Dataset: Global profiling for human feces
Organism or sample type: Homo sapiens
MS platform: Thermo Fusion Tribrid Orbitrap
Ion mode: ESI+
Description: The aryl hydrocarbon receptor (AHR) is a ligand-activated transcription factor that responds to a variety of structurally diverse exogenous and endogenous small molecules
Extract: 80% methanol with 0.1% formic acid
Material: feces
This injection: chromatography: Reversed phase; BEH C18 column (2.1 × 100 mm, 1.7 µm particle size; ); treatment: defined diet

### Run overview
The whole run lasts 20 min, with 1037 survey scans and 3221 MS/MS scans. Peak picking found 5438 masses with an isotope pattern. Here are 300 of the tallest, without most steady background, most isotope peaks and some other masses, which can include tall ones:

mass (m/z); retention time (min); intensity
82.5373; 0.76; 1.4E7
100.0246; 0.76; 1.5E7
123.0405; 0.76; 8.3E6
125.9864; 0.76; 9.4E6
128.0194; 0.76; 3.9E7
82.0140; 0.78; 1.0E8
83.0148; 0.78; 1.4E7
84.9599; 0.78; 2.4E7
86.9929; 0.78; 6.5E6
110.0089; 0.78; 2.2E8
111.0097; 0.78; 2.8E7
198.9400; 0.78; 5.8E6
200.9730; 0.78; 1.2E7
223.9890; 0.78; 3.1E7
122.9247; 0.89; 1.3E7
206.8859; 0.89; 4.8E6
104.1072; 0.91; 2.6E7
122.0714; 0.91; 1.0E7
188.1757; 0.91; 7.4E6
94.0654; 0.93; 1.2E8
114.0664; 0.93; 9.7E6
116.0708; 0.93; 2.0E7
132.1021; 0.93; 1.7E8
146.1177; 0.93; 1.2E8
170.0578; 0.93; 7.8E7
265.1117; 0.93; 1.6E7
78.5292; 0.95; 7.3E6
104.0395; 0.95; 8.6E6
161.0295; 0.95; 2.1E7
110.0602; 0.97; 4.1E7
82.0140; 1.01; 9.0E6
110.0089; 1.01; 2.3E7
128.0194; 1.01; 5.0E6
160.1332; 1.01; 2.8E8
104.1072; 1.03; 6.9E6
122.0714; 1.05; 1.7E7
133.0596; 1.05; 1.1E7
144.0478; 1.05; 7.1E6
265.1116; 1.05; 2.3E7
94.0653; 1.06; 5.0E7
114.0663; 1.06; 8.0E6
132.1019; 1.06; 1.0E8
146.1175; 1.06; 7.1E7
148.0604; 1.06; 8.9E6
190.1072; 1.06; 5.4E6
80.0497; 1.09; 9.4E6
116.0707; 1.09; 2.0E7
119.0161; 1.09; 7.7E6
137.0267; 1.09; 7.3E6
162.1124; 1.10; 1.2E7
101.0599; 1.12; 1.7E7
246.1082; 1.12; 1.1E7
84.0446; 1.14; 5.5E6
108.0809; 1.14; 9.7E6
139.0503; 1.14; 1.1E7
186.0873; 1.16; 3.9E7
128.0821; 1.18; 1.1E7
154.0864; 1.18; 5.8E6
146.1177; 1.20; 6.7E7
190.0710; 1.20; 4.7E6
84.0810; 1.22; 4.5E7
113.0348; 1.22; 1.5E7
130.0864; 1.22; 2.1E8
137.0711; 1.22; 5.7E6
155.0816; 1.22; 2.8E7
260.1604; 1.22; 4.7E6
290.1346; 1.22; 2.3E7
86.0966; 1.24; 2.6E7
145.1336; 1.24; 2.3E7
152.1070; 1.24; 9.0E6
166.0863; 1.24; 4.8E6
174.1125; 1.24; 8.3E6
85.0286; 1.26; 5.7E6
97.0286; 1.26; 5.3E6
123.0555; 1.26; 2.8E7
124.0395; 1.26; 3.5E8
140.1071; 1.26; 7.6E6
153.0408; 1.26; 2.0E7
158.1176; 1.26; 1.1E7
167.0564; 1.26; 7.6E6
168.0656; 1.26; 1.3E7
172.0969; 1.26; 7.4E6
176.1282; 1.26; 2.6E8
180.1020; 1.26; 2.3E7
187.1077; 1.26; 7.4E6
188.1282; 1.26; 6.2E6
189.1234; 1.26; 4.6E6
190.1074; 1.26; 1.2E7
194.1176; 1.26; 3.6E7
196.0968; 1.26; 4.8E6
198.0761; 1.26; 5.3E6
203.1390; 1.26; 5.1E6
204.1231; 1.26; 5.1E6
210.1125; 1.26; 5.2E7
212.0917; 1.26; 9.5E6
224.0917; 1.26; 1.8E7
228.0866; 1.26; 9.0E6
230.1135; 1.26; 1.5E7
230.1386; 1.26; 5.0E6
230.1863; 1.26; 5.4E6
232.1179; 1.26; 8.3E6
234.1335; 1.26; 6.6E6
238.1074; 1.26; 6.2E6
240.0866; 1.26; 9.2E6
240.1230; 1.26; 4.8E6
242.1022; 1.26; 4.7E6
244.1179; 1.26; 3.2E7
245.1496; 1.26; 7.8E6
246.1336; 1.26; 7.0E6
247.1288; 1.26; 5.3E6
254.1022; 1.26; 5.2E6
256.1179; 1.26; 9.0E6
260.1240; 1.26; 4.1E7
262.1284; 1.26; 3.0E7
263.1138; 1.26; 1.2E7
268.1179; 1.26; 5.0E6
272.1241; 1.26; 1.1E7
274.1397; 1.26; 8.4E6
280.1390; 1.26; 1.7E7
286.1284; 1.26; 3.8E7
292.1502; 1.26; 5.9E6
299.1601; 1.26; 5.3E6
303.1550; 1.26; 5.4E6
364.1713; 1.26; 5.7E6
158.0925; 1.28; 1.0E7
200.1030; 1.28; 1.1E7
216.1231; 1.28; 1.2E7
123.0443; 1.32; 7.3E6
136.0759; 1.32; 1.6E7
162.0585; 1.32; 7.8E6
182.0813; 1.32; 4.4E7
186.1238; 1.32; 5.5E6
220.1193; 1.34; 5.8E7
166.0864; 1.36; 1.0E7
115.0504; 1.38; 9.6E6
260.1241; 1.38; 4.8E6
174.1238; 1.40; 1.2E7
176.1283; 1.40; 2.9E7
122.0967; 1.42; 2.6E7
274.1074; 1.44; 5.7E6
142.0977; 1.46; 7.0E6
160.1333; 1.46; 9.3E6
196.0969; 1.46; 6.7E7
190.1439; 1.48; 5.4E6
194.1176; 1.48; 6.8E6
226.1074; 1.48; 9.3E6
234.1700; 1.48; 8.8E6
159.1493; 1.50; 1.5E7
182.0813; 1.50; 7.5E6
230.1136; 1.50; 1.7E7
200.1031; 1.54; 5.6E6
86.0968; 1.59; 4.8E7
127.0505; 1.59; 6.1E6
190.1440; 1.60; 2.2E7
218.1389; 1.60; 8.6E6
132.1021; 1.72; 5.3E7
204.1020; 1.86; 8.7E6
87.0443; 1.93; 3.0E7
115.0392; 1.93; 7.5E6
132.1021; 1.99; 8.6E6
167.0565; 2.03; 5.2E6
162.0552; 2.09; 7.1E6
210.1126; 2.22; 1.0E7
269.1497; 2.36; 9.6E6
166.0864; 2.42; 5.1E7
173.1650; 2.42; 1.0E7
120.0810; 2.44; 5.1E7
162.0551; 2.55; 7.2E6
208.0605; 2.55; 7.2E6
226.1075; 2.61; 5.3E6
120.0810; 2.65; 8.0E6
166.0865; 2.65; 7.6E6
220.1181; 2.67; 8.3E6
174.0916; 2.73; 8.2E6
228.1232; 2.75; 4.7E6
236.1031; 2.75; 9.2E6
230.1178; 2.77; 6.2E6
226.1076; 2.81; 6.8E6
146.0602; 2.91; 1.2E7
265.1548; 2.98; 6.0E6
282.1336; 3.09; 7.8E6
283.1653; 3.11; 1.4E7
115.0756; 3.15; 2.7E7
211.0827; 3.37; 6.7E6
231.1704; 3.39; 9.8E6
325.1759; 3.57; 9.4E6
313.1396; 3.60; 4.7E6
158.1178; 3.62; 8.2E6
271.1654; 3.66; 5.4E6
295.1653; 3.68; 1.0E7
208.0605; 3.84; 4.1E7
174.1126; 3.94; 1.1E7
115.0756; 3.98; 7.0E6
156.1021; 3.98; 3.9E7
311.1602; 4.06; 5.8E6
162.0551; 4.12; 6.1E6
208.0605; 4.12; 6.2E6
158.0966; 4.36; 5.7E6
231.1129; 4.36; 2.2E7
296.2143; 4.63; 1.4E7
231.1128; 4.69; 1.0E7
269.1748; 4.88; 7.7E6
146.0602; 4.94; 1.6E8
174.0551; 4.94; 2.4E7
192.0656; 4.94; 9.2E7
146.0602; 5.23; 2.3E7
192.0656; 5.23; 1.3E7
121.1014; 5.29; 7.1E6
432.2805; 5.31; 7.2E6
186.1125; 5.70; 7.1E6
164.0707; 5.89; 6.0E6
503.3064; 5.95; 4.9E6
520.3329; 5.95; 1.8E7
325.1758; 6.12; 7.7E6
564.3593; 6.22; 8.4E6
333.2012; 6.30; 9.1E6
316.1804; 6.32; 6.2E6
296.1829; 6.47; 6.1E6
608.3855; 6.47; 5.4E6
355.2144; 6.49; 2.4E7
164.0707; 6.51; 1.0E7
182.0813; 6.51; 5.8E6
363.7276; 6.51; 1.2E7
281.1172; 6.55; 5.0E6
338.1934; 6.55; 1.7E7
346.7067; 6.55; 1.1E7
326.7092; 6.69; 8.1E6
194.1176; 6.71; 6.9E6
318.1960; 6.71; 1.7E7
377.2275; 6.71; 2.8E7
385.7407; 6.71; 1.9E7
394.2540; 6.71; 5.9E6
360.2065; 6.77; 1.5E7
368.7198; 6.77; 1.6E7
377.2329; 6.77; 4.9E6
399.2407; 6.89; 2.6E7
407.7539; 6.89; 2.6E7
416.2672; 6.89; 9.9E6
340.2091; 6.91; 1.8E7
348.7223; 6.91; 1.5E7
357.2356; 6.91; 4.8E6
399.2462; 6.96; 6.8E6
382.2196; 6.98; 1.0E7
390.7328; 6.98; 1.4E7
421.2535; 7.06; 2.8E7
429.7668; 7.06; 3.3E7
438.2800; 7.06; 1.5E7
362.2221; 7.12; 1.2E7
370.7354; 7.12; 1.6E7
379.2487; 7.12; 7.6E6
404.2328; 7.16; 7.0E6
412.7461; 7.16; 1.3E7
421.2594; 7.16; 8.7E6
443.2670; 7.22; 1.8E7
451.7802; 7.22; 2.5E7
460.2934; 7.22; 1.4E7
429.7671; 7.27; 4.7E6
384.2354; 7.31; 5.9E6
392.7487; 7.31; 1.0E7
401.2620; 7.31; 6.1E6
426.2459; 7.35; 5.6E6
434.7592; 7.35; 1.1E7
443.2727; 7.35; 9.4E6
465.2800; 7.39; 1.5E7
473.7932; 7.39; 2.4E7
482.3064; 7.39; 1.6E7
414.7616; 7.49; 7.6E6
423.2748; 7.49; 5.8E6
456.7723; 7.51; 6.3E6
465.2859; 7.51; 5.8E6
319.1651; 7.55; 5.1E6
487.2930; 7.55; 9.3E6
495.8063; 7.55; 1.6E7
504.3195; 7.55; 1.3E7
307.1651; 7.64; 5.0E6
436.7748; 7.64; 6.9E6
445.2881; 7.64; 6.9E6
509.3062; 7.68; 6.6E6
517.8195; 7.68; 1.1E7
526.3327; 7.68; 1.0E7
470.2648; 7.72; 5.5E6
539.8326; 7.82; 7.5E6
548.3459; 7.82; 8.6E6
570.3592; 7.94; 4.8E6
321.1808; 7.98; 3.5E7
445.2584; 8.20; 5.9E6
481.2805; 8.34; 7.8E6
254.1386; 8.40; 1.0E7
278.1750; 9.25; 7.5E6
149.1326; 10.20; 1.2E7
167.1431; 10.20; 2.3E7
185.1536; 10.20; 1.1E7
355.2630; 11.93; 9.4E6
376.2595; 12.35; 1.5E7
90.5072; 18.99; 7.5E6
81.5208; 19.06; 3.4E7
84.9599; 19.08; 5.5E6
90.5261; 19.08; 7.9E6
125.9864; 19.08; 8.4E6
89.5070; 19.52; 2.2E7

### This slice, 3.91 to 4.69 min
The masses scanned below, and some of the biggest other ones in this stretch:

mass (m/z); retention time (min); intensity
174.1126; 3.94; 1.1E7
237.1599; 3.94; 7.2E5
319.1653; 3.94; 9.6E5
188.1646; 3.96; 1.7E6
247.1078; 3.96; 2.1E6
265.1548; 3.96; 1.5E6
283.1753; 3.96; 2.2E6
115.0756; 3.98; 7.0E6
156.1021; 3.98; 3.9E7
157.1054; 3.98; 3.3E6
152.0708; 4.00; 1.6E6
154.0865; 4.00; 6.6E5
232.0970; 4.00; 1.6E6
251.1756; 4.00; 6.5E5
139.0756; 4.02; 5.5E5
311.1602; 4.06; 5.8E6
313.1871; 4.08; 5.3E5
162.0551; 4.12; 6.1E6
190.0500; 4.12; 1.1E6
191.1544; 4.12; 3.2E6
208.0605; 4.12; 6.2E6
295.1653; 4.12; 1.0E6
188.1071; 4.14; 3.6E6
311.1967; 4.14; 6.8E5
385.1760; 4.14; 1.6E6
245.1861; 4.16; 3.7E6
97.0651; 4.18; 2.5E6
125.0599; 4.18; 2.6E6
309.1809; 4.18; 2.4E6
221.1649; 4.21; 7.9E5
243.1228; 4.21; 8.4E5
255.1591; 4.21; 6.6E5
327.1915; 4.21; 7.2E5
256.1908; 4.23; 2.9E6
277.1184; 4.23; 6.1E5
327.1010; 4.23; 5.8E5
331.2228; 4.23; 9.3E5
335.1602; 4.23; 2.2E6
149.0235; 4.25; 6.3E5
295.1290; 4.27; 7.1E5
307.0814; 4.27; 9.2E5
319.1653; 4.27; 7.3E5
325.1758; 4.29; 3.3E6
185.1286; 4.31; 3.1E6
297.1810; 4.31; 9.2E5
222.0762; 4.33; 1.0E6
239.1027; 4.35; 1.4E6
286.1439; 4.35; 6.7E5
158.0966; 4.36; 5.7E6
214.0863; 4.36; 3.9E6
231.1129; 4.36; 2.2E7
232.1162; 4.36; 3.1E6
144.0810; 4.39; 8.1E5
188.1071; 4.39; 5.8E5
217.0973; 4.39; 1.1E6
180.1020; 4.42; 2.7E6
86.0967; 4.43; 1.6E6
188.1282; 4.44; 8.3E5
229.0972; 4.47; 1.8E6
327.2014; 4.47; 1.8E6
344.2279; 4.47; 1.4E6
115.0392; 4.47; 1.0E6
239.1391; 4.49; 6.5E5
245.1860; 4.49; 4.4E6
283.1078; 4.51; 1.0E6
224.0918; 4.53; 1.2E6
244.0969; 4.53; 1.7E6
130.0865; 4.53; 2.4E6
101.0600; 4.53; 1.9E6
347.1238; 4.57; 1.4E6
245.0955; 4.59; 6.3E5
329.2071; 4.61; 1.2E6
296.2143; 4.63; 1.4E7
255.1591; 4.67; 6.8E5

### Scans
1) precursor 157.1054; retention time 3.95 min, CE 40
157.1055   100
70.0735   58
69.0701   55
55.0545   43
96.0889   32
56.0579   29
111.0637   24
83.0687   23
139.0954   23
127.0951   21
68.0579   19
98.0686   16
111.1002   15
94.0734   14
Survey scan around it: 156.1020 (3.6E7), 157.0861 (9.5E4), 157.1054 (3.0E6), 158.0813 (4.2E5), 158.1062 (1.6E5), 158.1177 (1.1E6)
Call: Ion formula C8H14NO2+; adduct and structure open. The selected precursor is its M+1 isotope peak.

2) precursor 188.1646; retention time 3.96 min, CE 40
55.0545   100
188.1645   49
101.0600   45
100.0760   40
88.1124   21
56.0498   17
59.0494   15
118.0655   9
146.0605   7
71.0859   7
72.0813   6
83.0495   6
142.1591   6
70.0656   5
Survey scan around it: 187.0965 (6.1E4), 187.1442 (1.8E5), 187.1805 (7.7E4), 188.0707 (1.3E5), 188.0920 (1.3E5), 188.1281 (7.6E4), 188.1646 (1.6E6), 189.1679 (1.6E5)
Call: Ion formula C10H22NO2+; adduct and structure open.
Assigned peaks:
  188.1645: C10H22NO2+ precursor
  142.1591: C9H20N+
  101.0600: C5H9O2+
  100.0760: C5H10NO+
  88.1124: C5H14N+
  83.0495: C5H7O+
  72.0813: C4H10N+
  71.0859: C5H11+
  70.0656: C4H8N+
  59.0494: C3H7O+
  56.0498: C3H6N+
  55.0545: C4H7+

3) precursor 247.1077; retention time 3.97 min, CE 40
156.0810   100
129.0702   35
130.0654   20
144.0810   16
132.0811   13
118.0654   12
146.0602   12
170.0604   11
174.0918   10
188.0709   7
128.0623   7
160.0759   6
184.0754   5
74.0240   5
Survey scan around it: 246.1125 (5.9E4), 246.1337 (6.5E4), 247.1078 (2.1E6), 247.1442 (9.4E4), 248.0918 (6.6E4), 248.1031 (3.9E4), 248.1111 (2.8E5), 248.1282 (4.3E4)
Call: Likely formula C13H14N2O3 ([M+H]+, ion C13H15N2O3+).
Possible structures for C13H14N2O3 [M+H]+ (probability):
  O=C(O)C1Cc2c([nH]c3ccccc23)C(CO)N1 38%
  3-(2-acetyl-1H-indol-3-yl)-2-aminopropanoic acid, CC(=O)c1[nH]c2ccccc2c1CC(N)C(=O)O 4%
  3-(3-acetylindol-3-yl)-2-aminopropanoic acid, CC(=O)C1(CC(N)C(=O)O)C=Nc2ccccc21 3%
  not listed 55%
Assigned peaks:
  188.0709: C11H10NO2+
  184.0754: C12H10NO+
  174.0918: C11H12NO+
  170.0604: C11H8NO+
  160.0759: C10H10NO+
  156.0810: C11H10N+
  146.0602: C9H8NO+
  144.0810: C10H10N+
  132.0811: C9H10N+
  130.0654: C9H8N+
  129.0702: C10H9+
  118.0654: C8H8N+
  74.0240: C2H4NO2+

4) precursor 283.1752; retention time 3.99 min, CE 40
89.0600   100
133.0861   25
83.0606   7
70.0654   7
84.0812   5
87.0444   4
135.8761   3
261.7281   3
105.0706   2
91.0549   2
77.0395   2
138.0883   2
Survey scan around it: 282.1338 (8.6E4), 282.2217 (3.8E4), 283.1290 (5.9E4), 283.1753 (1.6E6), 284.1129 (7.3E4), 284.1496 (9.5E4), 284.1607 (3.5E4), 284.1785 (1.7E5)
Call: [M+H]+ of C12H26O7: Hexaethylene glycol, OCCOCCOCCOCCOCCOCCO. Likely class: Organooxygen compounds.
Possible structures for C12H26O7 [M+H]+ (probability):
  Hexaethylene glycol, OCCOCCOCCOCCOCCOCCO 92%
  not listed 8%
Assigned peaks:
  133.0861: C6H13O3+ (*CCOCCOCCO)
  89.0600: C4H9O2+ (*CCOCCO)

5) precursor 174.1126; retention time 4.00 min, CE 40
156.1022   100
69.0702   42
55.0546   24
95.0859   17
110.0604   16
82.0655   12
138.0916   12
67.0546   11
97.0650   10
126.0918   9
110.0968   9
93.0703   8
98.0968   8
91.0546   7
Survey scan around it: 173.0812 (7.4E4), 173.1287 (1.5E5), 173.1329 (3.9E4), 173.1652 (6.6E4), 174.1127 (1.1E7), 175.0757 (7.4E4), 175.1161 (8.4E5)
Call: Likely formula C8H15NO3 ([M+H]+, ion C8H16NO3+).
Assigned peaks:
  156.1022: C8H14NO2+
  138.0916: C8H12NO+
  126.0918: C7H12NO+
  110.0968: C7H12N+
  110.0604: C6H8NO+
  98.0968: C6H12N+
  97.0650: C6H9O+
  95.0859: C7H11+
  93.0703: C7H9+
  91.0546: C7H7+
  82.0655: C5H8N+
  69.0702: C5H9+
  67.0546: C5H7+
  55.0546: C4H7+

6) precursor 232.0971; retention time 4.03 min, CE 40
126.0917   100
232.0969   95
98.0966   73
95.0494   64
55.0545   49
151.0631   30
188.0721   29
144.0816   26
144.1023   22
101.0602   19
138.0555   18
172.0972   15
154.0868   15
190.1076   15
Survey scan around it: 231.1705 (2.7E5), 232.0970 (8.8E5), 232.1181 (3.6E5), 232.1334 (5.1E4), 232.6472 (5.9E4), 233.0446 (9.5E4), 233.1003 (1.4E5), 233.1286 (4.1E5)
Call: Best ion formula, uncertain: C13H14NO3+.
Assigned peaks:
  232.0969: C13H14NO3+ precursor
  188.0721: C11H10NO2+
  151.0631: C8H9NO2+•
  144.0816: C10H10N+
  138.0555: C7H8NO2+
  101.0602: C5H9O2+
  95.0494: C6H7O+
  55.0545: C4H7+

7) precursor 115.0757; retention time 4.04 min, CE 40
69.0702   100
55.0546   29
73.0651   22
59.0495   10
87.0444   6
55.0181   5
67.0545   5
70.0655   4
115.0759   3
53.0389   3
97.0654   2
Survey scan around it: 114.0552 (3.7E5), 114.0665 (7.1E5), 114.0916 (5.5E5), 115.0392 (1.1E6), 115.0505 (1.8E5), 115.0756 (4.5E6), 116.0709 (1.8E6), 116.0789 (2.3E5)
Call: Likely formula C6H10O2 ([M+H]+, ion C6H11O2+). Likely class: Lactones.
Assigned peaks:
  115.0759: C6H11O2+ precursor
  87.0444: C4H7O2+
  73.0651: C4H9O+
  69.0702: C5H9+
  67.0545: C5H7+
  59.0495: C3H7O+
  55.0546: C4H7+
  55.0181: C3H3O+

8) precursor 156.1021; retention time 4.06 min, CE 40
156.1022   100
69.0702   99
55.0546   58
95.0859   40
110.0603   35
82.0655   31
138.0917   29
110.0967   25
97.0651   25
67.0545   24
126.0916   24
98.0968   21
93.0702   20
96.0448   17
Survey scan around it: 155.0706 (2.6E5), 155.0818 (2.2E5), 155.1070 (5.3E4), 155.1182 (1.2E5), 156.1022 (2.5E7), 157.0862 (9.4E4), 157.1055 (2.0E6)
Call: Appears at about the same time as scan 5, and together they fit one molecule, C8H15NO3, as [M+H]+ there and [M+H-H2O]+ here. That would make the ion C8H14NO2+.
Assigned peaks:
  156.1022: C8H14NO2+ precursor
  138.0917: C8H12NO+
  126.0916: C7H12NO+
  110.0967: C7H12N+
  110.0603: C6H8NO+
  98.0968: C6H12N+
  97.0651: C6H9O+
  96.0448: C5H6NO+
  95.0859: C7H11+
  93.0702: C7H9+
  82.0655: C5H8N+
  69.0702: C5H9+
  67.0545: C5H7+
  55.0546: C4H7+

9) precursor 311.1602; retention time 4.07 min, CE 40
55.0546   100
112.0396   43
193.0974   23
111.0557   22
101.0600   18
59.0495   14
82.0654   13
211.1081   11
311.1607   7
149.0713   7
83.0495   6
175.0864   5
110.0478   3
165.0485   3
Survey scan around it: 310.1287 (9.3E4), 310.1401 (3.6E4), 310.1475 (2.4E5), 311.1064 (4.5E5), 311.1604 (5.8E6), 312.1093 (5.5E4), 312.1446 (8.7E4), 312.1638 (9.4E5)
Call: Likely formula C15H22N2O5 ([M+H]+, ion C15H23N2O5+).
Possible structures for C15H22N2O5 [M+H]+ (probability):
  5-[[3-(4-carboxybutoxy)-2-pyridinyl]amino]pentanoic acid, O=C(O)CCCCNc1ncccc1OCCCCC(=O)O 33%
  O=C(O)CCCCN(CCCCC(=O)O)c1ncccc1O (in silico) 4%
  not listed 63%
Assigned peaks:
  311.1607: C15H23N2O5+ precursor
  211.1081: C10H15N2O3+
  193.0974: C10H13N2O2+
  175.0864: C10H11N2O+
  149.0713: C8H9N2O+
  112.0396: C5H6NO2+
  111.0557: C5H7N2O+
  101.0600: C5H9O2+
  83.0495: C5H7O+
  82.0654: C5H8N+
  59.0495: C3H7O+
  55.0546: C4H7+

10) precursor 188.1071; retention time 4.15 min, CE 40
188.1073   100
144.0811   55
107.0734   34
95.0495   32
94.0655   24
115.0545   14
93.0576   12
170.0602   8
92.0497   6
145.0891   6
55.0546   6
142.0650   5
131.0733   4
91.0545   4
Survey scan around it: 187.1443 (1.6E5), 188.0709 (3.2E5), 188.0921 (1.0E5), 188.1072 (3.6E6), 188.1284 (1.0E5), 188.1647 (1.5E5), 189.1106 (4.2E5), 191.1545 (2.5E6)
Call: Ion formula C12H14NO+; adduct and structure open. Likely class: Pyridines and derivatives.
Assigned peaks:
  188.1073: C12H14NO+ precursor
  145.0891: C10H11N+•
  144.0811: C10H10N+
  142.0650: C10H8N+
  115.0545: C9H7+
  107.0734: C7H9N+•
  95.0495: C6H7O+
  94.0655: C6H8N+
  93.0576: C6H7N+•
  92.0497: C6H6N+
  91.0545: C7H7+
  55.0546: C4H7+

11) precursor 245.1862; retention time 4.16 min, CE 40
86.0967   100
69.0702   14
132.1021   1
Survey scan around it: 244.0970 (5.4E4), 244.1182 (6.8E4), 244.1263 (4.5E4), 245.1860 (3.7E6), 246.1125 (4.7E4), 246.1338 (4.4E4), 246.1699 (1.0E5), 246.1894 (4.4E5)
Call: Likely formula C12H24N2O3 ([M+H]+, ion C12H25N2O3+). Likely class: Carboxylic acids and derivatives.
Possible structures for C12H24N2O3 [M+H]+ (probability):
  Isoleucylisoleucine, CCC(C)C(N)C(=O)NC(C(=O)O)C(C)CC 6%
  Leucylleucine, CC(C)CC(N)C(=O)NC(CC(C)C)C(=O)O 5%
  H-Leu-Ile-OH, CCC(C)C(NC(=O)C(N)CC(C)C)C(=O)O 5%
  H-Ile-Leu-OH, CCC(C)C(N)C(=O)NC(CC(C)C)C(=O)O 4%
  not listed 80%
Assigned peaks:
  86.0967: C5H12N+
  69.0702: C5H9+

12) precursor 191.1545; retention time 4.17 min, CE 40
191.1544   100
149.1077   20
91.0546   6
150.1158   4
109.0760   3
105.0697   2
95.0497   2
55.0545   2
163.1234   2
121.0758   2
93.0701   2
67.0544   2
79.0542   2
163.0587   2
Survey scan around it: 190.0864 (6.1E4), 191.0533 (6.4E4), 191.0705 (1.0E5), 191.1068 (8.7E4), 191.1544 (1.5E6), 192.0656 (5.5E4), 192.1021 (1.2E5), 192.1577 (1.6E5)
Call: Ion formula C12H19N2+; adduct and structure open.
Assigned peaks:
  191.1544: C12H19N2+ precursor
  163.1234: C10H15N2+
  150.1158: C9H14N2+•
  149.1077: C9H13N2+
  121.0758: C7H9N2+
  109.0760: C6H9N2+
  105.0697: C8H9+
  93.0701: C7H9+
  91.0546: C7H7+
  79.0542: C6H7+
  67.0544: C5H7+
  55.0545: C4H7+

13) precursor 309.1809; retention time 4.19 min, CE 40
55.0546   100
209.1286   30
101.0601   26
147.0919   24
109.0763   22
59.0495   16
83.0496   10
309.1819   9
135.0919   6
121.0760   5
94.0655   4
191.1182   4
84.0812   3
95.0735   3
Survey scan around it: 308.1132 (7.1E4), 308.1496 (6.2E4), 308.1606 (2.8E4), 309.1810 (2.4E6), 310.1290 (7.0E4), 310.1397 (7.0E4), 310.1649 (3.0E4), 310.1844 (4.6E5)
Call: Best ion formula, uncertain: C16H25N2O4+.
Assigned peaks:
  309.1819: C16H25N2O4+ precursor
  209.1286: C11H17N2O2+
  147.0919: C9H11N2+
  135.0919: C8H11N2+
  121.0760: C7H9N2+
  109.0763: C6H9N2+
  101.0601: C5H9O2+
  94.0655: C6H8N+
  83.0496: C5H7O+
  59.0495: C3H7O+
  55.0546: C4H7+

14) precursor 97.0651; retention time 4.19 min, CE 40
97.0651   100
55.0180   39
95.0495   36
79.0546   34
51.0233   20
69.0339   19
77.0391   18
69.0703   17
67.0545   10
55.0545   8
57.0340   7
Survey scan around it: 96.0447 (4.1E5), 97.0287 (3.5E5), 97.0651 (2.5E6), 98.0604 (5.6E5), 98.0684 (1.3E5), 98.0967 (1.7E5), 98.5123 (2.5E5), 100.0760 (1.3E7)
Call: Ion formula C6H9O+; adduct and structure open.
Assigned peaks:
  97.0651: C6H9O+ precursor
  79.0546: C6H7+
  69.0703: C5H9+
  69.0339: C4H5O+
  67.0545: C5H7+
  57.0340: C3H5O+
  55.0545: C4H7+
  55.0180: C3H3O+
  51.0233: C4H3+

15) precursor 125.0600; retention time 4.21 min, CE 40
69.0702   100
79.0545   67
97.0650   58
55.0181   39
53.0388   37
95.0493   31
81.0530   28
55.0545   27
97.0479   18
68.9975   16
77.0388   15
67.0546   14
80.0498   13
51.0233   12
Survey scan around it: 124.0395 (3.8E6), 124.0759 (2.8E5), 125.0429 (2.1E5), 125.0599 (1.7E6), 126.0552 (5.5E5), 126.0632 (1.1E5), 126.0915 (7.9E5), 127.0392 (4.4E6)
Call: Ion formula C7H9O2+; adduct and structure open.
Assigned peaks:
  97.0650: C6H9O+
  95.0493: C6H7O+
  79.0545: C6H7+
  77.0388: C6H5+
  69.0702: C5H9+
  68.9975: C3HO2+
  67.0546: C5H7+
  55.0545: C4H7+
  55.0181: C3H3O+
  53.0388: C4H5+
  51.0233: C4H3+

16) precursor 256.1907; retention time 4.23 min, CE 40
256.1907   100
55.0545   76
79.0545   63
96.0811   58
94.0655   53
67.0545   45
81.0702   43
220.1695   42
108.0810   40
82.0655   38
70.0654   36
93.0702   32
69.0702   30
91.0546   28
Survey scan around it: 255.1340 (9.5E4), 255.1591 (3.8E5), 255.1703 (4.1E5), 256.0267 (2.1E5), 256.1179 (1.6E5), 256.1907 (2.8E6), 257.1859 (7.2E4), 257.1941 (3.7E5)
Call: Ion formula C14H26NO3+; adduct and structure open.
Assigned peaks:
  256.1907: C14H26NO3+ precursor
  220.1695: C14H22NO+
  108.0810: C7H10N+
  96.0811: C6H10N+
  94.0655: C6H8N+
  93.0702: C7H9+
  91.0546: C7H7+
  82.0655: C5H8N+
  81.0702: C6H9+
  79.0545: C6H7+
  70.0654: C4H8N+
  69.0702: C5H9+
  67.0545: C5H7+
  55.0545: C4H7+

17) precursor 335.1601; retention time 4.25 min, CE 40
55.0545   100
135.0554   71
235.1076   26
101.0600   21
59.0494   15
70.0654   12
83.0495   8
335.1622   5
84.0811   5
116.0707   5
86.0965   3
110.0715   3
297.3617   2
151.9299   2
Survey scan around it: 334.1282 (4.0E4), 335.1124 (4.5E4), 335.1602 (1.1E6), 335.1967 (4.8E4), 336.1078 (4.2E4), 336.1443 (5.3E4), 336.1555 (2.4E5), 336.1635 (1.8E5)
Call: Ranked ion formulas (unconfirmed): C17H23N2O5+ 0.85. Under C17H23N2O5+: assigned product ions: 235.1076 C12H15N2O3+, 135.0554 C7H7N2O+, 116.0707 C5H10NO2+, 101.0600 C5H9O2+, 84.0811 C5H10N+, 83.0495 C5H7O+, 70.0654 C4H8N+, 59.0494 C3H7O+, 55.0545 C4H7+. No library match.

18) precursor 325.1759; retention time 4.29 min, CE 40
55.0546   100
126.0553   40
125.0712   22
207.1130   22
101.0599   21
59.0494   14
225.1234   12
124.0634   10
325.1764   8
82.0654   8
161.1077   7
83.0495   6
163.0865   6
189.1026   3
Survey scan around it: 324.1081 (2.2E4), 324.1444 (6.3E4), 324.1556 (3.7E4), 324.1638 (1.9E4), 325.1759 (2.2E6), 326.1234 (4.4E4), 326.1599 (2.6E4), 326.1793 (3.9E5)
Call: Ranked ion formulas (unconfirmed): C16H25N2O5+ 0.74. If right, neutral C16H24N2O5, [M+H]+. Under C16H25N2O5+: peaks explained: 225.1234 C11H17N2O3+, 207.1130 C11H15N2O2+, 163.0865 C9H11N2O+, 161.1077 C10H13N2+, 126.0553 C6H8NO2+, 125.0712 C6H9N2O+, 101.0599 C5H9O2+, 83.0495 C5H7O+, 82.0654 C5H8N+, 59.0494 C3H7O+, 55.0546 C4H7+. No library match.

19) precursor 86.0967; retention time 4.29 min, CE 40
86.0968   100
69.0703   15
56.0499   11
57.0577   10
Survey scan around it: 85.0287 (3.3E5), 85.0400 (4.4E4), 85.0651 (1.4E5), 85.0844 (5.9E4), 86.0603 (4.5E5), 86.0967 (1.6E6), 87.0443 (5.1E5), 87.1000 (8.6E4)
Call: Likely formula C5H11N ([M+H]+, ion C5H12N+).
Possible structures for C5H11N [M+H]+ (probability):
  pentan-2-imine, CCCC(C)=N 6%
  2-methylbutan-1-imine, CCC(C)C=N 6%
  not listed 88%
Assigned peaks:
  86.0968: C5H12N+ precursor
  69.0703: C5H9+
  56.0499: C3H6N+

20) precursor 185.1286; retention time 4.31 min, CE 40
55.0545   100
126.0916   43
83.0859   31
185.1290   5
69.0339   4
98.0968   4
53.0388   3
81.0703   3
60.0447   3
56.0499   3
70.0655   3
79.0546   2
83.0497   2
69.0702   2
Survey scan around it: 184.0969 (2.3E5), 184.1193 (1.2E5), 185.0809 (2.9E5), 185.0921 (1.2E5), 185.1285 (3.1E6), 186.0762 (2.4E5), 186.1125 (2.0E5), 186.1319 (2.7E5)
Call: Ion formula C9H17N2O2+; adduct and structure open.
Assigned peaks:
  185.1290: C9H17N2O2+ precursor
  126.0916: C7H12NO+
  83.0859: C6H11+
  69.0339: C4H5O+
  55.0545: C4H7+

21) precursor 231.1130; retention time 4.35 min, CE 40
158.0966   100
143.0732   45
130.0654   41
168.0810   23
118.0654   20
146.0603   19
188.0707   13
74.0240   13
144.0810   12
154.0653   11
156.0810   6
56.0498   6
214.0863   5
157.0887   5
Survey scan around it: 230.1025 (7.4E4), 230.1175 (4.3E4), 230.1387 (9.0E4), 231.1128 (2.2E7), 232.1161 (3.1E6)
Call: [M+H]+, C13H14N2O2, CC1NC(C(=O)O)Cc2c1[nH]c1ccccc21, Tetrahydroharman-3-carboxylic acid [level 2]. Compound class: Harmala alkaloids.
Assigned peaks:
  214.0863: C13H12NO2+
  188.0707: C11H10NO2+
  168.0810: C12H10N+
  158.0966: C11H12N+
  156.0810: C11H10N+
  154.0653: C11H8N+
  146.0603: C9H8NO+
  144.0810: C10H10N+
  143.0732: C10H9N+•
  130.0654: C9H8N+ indolylmethyl (quinolinium)
  118.0654: C8H8N+
  74.0240: C2H4NO2+
  56.0498: C3H6N+

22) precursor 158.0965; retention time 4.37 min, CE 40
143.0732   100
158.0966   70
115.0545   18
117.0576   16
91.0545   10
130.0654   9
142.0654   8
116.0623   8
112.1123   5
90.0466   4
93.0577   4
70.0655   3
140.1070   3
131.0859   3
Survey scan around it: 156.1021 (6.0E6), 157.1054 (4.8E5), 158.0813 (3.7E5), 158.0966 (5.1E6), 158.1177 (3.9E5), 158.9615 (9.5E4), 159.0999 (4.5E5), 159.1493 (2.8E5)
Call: Comes out with scan 21, which has this ion among its fragments, so it may be a piece broken off in the ion source. Going by this scan only: Ion formula C11H12N+; adduct and structure open. May be an in-source fragment.
Assigned peaks:
  158.0966: C11H12N+ precursor
  143.0732: C10H9N+•
  142.0654: C10H8N+
  130.0654: C9H8N+
  117.0576: C8H7N+•
  115.0545: C9H7+
  91.0545: C7H7+

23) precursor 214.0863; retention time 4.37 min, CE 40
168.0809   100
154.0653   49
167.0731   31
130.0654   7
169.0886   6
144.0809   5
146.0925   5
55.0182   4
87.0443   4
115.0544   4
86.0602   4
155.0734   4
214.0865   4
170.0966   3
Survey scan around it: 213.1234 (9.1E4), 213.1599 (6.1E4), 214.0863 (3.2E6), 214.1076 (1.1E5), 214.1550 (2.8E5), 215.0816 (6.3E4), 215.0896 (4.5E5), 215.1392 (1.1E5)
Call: Comes out with scan 21, and the two masses fit one molecule, C13H14N2O2, as [M+H]+ there and [M+H-NH3]+ here. That would make the ion C13H12NO2+.
Possible structures for C13H11NO2 [M+H]+ (probability):
  5-(1H-indol-3-yl)penta-2,4-dienoic acid, O=C(O)C=CC=Cc1c[nH]c2ccccc12 7%
  2-(3H-pyrrolo[1,2-a]indol-3-yl)acetic acid, O=C(O)CC1C=Cn2c1cc1ccccc12 5%
  not listed 88%
Assigned peaks:
  214.0865: C13H12NO2+ precursor
  168.0809: C12H10N+
  167.0731: C12H9N+•
  154.0653: C11H8N+
  144.0809: C10H10N+
  130.0654: C9H8N+
  55.0182: C3H3O+

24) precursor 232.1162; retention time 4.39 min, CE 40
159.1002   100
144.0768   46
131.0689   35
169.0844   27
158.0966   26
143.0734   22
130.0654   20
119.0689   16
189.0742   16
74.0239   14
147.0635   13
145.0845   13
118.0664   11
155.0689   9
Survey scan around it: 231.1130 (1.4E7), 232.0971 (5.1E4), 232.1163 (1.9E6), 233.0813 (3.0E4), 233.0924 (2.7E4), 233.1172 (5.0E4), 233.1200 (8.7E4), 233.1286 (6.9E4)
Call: Ion formula C13H15N2O2+; adduct and structure open. The selected precursor is its M+1 isotope peak.

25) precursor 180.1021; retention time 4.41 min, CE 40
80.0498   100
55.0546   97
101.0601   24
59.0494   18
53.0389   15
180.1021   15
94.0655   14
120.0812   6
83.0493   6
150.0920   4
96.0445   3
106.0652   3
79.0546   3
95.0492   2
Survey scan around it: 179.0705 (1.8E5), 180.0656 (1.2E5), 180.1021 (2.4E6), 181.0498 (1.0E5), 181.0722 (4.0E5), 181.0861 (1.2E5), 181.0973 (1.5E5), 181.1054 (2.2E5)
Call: Ion formula C10H14NO2+; adduct and structure open.
Assigned peaks:
  180.1021: C10H14NO2+ precursor
  120.0812: C8H10N+
  101.0601: C5H9O2+
  94.0655: C6H8N+
  83.0493: C5H7O+
  80.0498: C5H6N+
  59.0494: C3H7O+
  55.0546: C4H7+
  53.0389: C4H5+

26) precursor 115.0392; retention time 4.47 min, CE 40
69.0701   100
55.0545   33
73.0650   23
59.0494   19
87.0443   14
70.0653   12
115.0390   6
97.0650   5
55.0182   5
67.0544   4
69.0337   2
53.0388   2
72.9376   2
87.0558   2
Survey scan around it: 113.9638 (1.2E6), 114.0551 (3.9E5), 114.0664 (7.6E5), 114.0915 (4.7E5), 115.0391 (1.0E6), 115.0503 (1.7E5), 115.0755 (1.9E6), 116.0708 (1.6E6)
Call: No confident formula. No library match. The spectrum may be mixed.

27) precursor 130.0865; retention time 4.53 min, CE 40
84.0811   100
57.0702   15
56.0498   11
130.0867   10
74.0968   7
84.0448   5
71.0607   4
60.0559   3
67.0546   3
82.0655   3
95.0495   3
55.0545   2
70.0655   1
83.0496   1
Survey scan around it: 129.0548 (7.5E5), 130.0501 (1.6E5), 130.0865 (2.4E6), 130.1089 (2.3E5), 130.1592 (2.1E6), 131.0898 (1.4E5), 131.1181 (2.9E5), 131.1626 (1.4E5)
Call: Likely formula C6H11NO2 ([M+H]+, ion C6H12NO2+). Likely class: Carboxylic acids and derivatives.
Possible structures for C6H11NO2 [M+H]+ (probability):
  Pipecolic acid, O=C(O)C1CCCCN1 37%
  cycloleucine, NC1(C(=O)O)CCCC1 4%
  N-Methyl-L-proline, CN1CCCC1C(=O)O 4%
  not listed 55%
Assigned peaks:
  130.0867: C6H12NO2+ precursor
  84.0811: C5H10N+
  84.0448: C4H6NO+
  74.0968: C4H12N+
  57.0702: C4H9+
  56.0498: C3H6N+

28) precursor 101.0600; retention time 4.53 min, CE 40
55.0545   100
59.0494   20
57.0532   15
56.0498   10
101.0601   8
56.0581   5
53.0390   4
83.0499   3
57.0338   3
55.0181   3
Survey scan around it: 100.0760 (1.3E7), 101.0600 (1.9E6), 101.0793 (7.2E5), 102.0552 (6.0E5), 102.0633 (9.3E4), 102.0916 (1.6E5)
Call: Ion formula C5H9O2+; adduct and structure open. May be an in-source fragment.
Assigned peaks:
  101.0601: C5H9O2+ precursor
  59.0494: C3H7O+
  55.0545: C4H7+

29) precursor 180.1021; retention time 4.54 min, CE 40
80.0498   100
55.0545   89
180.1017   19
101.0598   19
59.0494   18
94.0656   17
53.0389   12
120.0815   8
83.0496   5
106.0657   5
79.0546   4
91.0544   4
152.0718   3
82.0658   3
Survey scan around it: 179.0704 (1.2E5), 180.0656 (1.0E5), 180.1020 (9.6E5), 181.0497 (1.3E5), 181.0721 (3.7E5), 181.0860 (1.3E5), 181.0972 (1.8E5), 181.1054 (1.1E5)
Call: Ion formula C10H14NO2+; adduct and structure open.
Assigned peaks:
  180.1017: C10H14NO2+ precursor
  120.0815: C8H10N+
  106.0657: C7H8N+
  101.0598: C5H9O2+
  94.0656: C6H8N+
  83.0496: C5H7O+
  80.0498: C5H6N+
  79.0546: C6H7+
  59.0494: C3H7O+
  55.0545: C4H7+
  53.0389: C4H5+

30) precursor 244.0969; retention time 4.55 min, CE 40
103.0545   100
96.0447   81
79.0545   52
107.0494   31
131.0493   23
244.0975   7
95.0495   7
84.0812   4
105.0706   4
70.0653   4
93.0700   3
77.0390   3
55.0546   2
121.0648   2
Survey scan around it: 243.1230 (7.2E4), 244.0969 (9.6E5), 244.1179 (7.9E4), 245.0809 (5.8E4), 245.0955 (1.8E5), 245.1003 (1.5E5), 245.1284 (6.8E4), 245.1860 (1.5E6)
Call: Ion formula C14H14NO3+; adduct and structure open.
Assigned peaks:
  244.0975: C14H14NO3+ precursor
  131.0493: C9H7O+
  107.0494: C7H7O+
  103.0545: C8H7+
  96.0447: C5H6NO+
  95.0495: C6H7O+
  79.0545: C6H7+

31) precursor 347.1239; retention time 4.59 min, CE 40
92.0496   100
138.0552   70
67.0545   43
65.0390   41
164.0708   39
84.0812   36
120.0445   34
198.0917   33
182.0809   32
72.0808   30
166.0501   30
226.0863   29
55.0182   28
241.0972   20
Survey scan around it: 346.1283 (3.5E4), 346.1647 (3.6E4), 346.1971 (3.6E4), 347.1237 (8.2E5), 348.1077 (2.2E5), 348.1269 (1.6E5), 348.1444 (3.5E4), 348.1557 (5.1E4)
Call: Best ion formula, uncertain: C17H19N2O6+. The call may need more than this one scan.
Assigned peaks:
  241.0972: C14H13N2O2+
  226.0863: C14H12NO2+
  198.0917: C13H12NO+
  182.0809: C9H12NO3+
  166.0501: C8H8NO3+
  164.0708: C9H10NO2+
  138.0552: C7H8NO2+
  120.0445: C7H6NO+
  92.0496: C6H6N+
  84.0812: C5H10N+
  72.0808: C4H10N+
  67.0545: C5H7+
  65.0390: C5H5+
  55.0182: C3H3O+

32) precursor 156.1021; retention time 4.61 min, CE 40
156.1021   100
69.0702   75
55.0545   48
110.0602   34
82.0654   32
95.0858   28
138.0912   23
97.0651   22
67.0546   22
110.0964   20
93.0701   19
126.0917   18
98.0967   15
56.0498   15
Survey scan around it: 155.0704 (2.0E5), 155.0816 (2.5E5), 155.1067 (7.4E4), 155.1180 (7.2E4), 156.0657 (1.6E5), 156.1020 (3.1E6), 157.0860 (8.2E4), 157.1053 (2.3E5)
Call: This mass peaks at the same time as that of scan 5, and together they fit one molecule, C8H15NO3, as [M+H]+ there and [M+H-H2O]+ here. The ion is then C8H14NO2+.
Assigned peaks:
  156.1021: C8H14NO2+ precursor
  138.0912: C8H12NO+
  126.0917: C7H12NO+
  110.0964: C7H12N+
  110.0602: C6H8NO+
  98.0967: C6H12N+
  97.0651: C6H9O+
  95.0858: C7H11+
  93.0701: C7H9+
  82.0654: C5H8N+
  69.0702: C5H9+
  67.0546: C5H7+
  56.0498: C3H6N+
  55.0545: C4H7+

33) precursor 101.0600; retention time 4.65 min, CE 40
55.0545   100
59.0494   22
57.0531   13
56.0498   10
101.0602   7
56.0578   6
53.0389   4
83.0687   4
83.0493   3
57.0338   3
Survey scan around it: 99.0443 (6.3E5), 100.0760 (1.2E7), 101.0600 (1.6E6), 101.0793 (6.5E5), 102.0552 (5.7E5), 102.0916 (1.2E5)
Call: Likely formula C5H8O2 ([M+H]+, ion C5H9O2+).
Possible structures for C5H8O2 [M+H]+ (probability):
  5-valerolactone, O=C1CCCCO1 44%
  Gamma-Valerolactone, CC1CCC(=O)O1 5%
  not listed 51%
Assigned peaks:
  101.0602: C5H9O2+ precursor
  59.0494: C3H7O+
  55.0545: C4H7+
  53.0389: C4H5+

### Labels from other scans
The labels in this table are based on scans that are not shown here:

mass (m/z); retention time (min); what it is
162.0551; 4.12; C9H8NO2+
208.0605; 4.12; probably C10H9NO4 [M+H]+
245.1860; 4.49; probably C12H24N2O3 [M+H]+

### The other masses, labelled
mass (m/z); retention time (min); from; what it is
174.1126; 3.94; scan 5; probably C8H15NO3 [M+H]+
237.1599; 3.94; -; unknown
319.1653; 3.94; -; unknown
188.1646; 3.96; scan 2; C10H22NO2+
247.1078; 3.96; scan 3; probably C13H14N2O3 [M+H]+
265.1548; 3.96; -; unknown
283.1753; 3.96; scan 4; Hexaethylene glycol, C12H26O7 [M+H]+, usually a lab contaminant
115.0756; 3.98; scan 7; probably C6H10O2 [M+H]+
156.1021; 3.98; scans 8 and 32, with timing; probably [M+H-H2O]+ of the molecule that gives 174.1126 (C8H15NO3)
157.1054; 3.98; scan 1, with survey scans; probably an isotope peak of 156.1021
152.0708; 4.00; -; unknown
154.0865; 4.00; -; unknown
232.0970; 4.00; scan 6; tentatively C13H14NO3+
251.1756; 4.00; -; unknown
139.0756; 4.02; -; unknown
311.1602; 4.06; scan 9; probably C15H22N2O5 [M+H]+
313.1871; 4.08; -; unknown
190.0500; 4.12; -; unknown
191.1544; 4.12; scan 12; C12H19N2+
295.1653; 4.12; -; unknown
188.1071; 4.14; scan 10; C12H14NO+
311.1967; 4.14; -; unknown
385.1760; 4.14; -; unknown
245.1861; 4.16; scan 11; probably C12H24N2O3 [M+H]+
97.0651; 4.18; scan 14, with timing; C6H9O+, probably an in-source fragment of the molecule that gives 125.0599 (C7H9O2+)
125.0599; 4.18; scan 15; C7H9O2+
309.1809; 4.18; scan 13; tentatively C16H25N2O4+
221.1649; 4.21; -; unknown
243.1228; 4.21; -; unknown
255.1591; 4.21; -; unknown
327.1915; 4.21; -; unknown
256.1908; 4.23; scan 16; C14H26NO3+
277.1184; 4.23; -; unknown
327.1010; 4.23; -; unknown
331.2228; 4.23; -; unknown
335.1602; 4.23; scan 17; unknown
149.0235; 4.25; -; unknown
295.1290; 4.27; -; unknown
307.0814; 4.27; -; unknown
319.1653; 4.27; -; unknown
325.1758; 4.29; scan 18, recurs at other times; unknown (perhaps background, or a peak's tail)
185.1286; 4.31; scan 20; C9H17N2O2+
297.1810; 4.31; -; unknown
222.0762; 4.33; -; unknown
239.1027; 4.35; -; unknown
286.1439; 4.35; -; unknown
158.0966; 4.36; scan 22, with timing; C11H12N+, probably an in-source fragment of the molecule that gives 231.1129 (putatively Tetrahydroharman-3-carboxylic acid)
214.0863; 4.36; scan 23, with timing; probably [M+H-NH3]+ of the molecule that gives 231.1129 (putatively Tetrahydroharman-3-carboxylic acid)
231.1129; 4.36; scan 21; putatively Tetrahydroharman-3-carboxylic acid, C13H14N2O2 [M+H]+
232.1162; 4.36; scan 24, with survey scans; probably an isotope peak of 231.1129
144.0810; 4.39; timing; probably an in-source fragment of the molecule that gives 231.1129 (putatively Tetrahydroharman-3-carboxylic acid)
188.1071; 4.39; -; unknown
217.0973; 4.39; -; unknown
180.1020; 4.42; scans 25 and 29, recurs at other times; C10H14NO2+ (perhaps background, or a peak's tail)
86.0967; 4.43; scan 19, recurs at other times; probably C5H11N [M+H]+ (perhaps background, or a peak's tail)
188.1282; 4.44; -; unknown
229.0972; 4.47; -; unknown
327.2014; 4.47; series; probably an ethoxylated polymer, in a series with steps of C2H4O
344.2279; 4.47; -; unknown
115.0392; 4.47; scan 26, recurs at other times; unknown (perhaps background, or a peak's tail)
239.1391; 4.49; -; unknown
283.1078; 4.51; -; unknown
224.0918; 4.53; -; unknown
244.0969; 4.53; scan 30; C14H14NO3+
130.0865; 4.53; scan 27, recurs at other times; probably C6H11NO2 [M+H]+ (perhaps background, or a peak's tail)
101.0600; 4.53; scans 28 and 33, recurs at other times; probably C5H8O2 [M+H]+ (perhaps background, or a peak's tail)
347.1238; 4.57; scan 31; tentatively C17H19N2O6+
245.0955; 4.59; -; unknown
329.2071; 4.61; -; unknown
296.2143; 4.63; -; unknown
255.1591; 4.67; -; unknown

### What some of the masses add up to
- At 3.94 min, 2 masses probably come from one molecule, C8H15NO3: 174.1126 [M+H]+ and 156.1021 [M+H-H2O]+.
- At 4.36 min, 4 masses probably come from one molecule, putatively Tetrahydroharman-3-carboxylic acid (C13H14N2O2): 231.1129 [M+H]+, 214.0863 [M+H-NH3]+, 144.0810 fragment and 158.0966 fragment.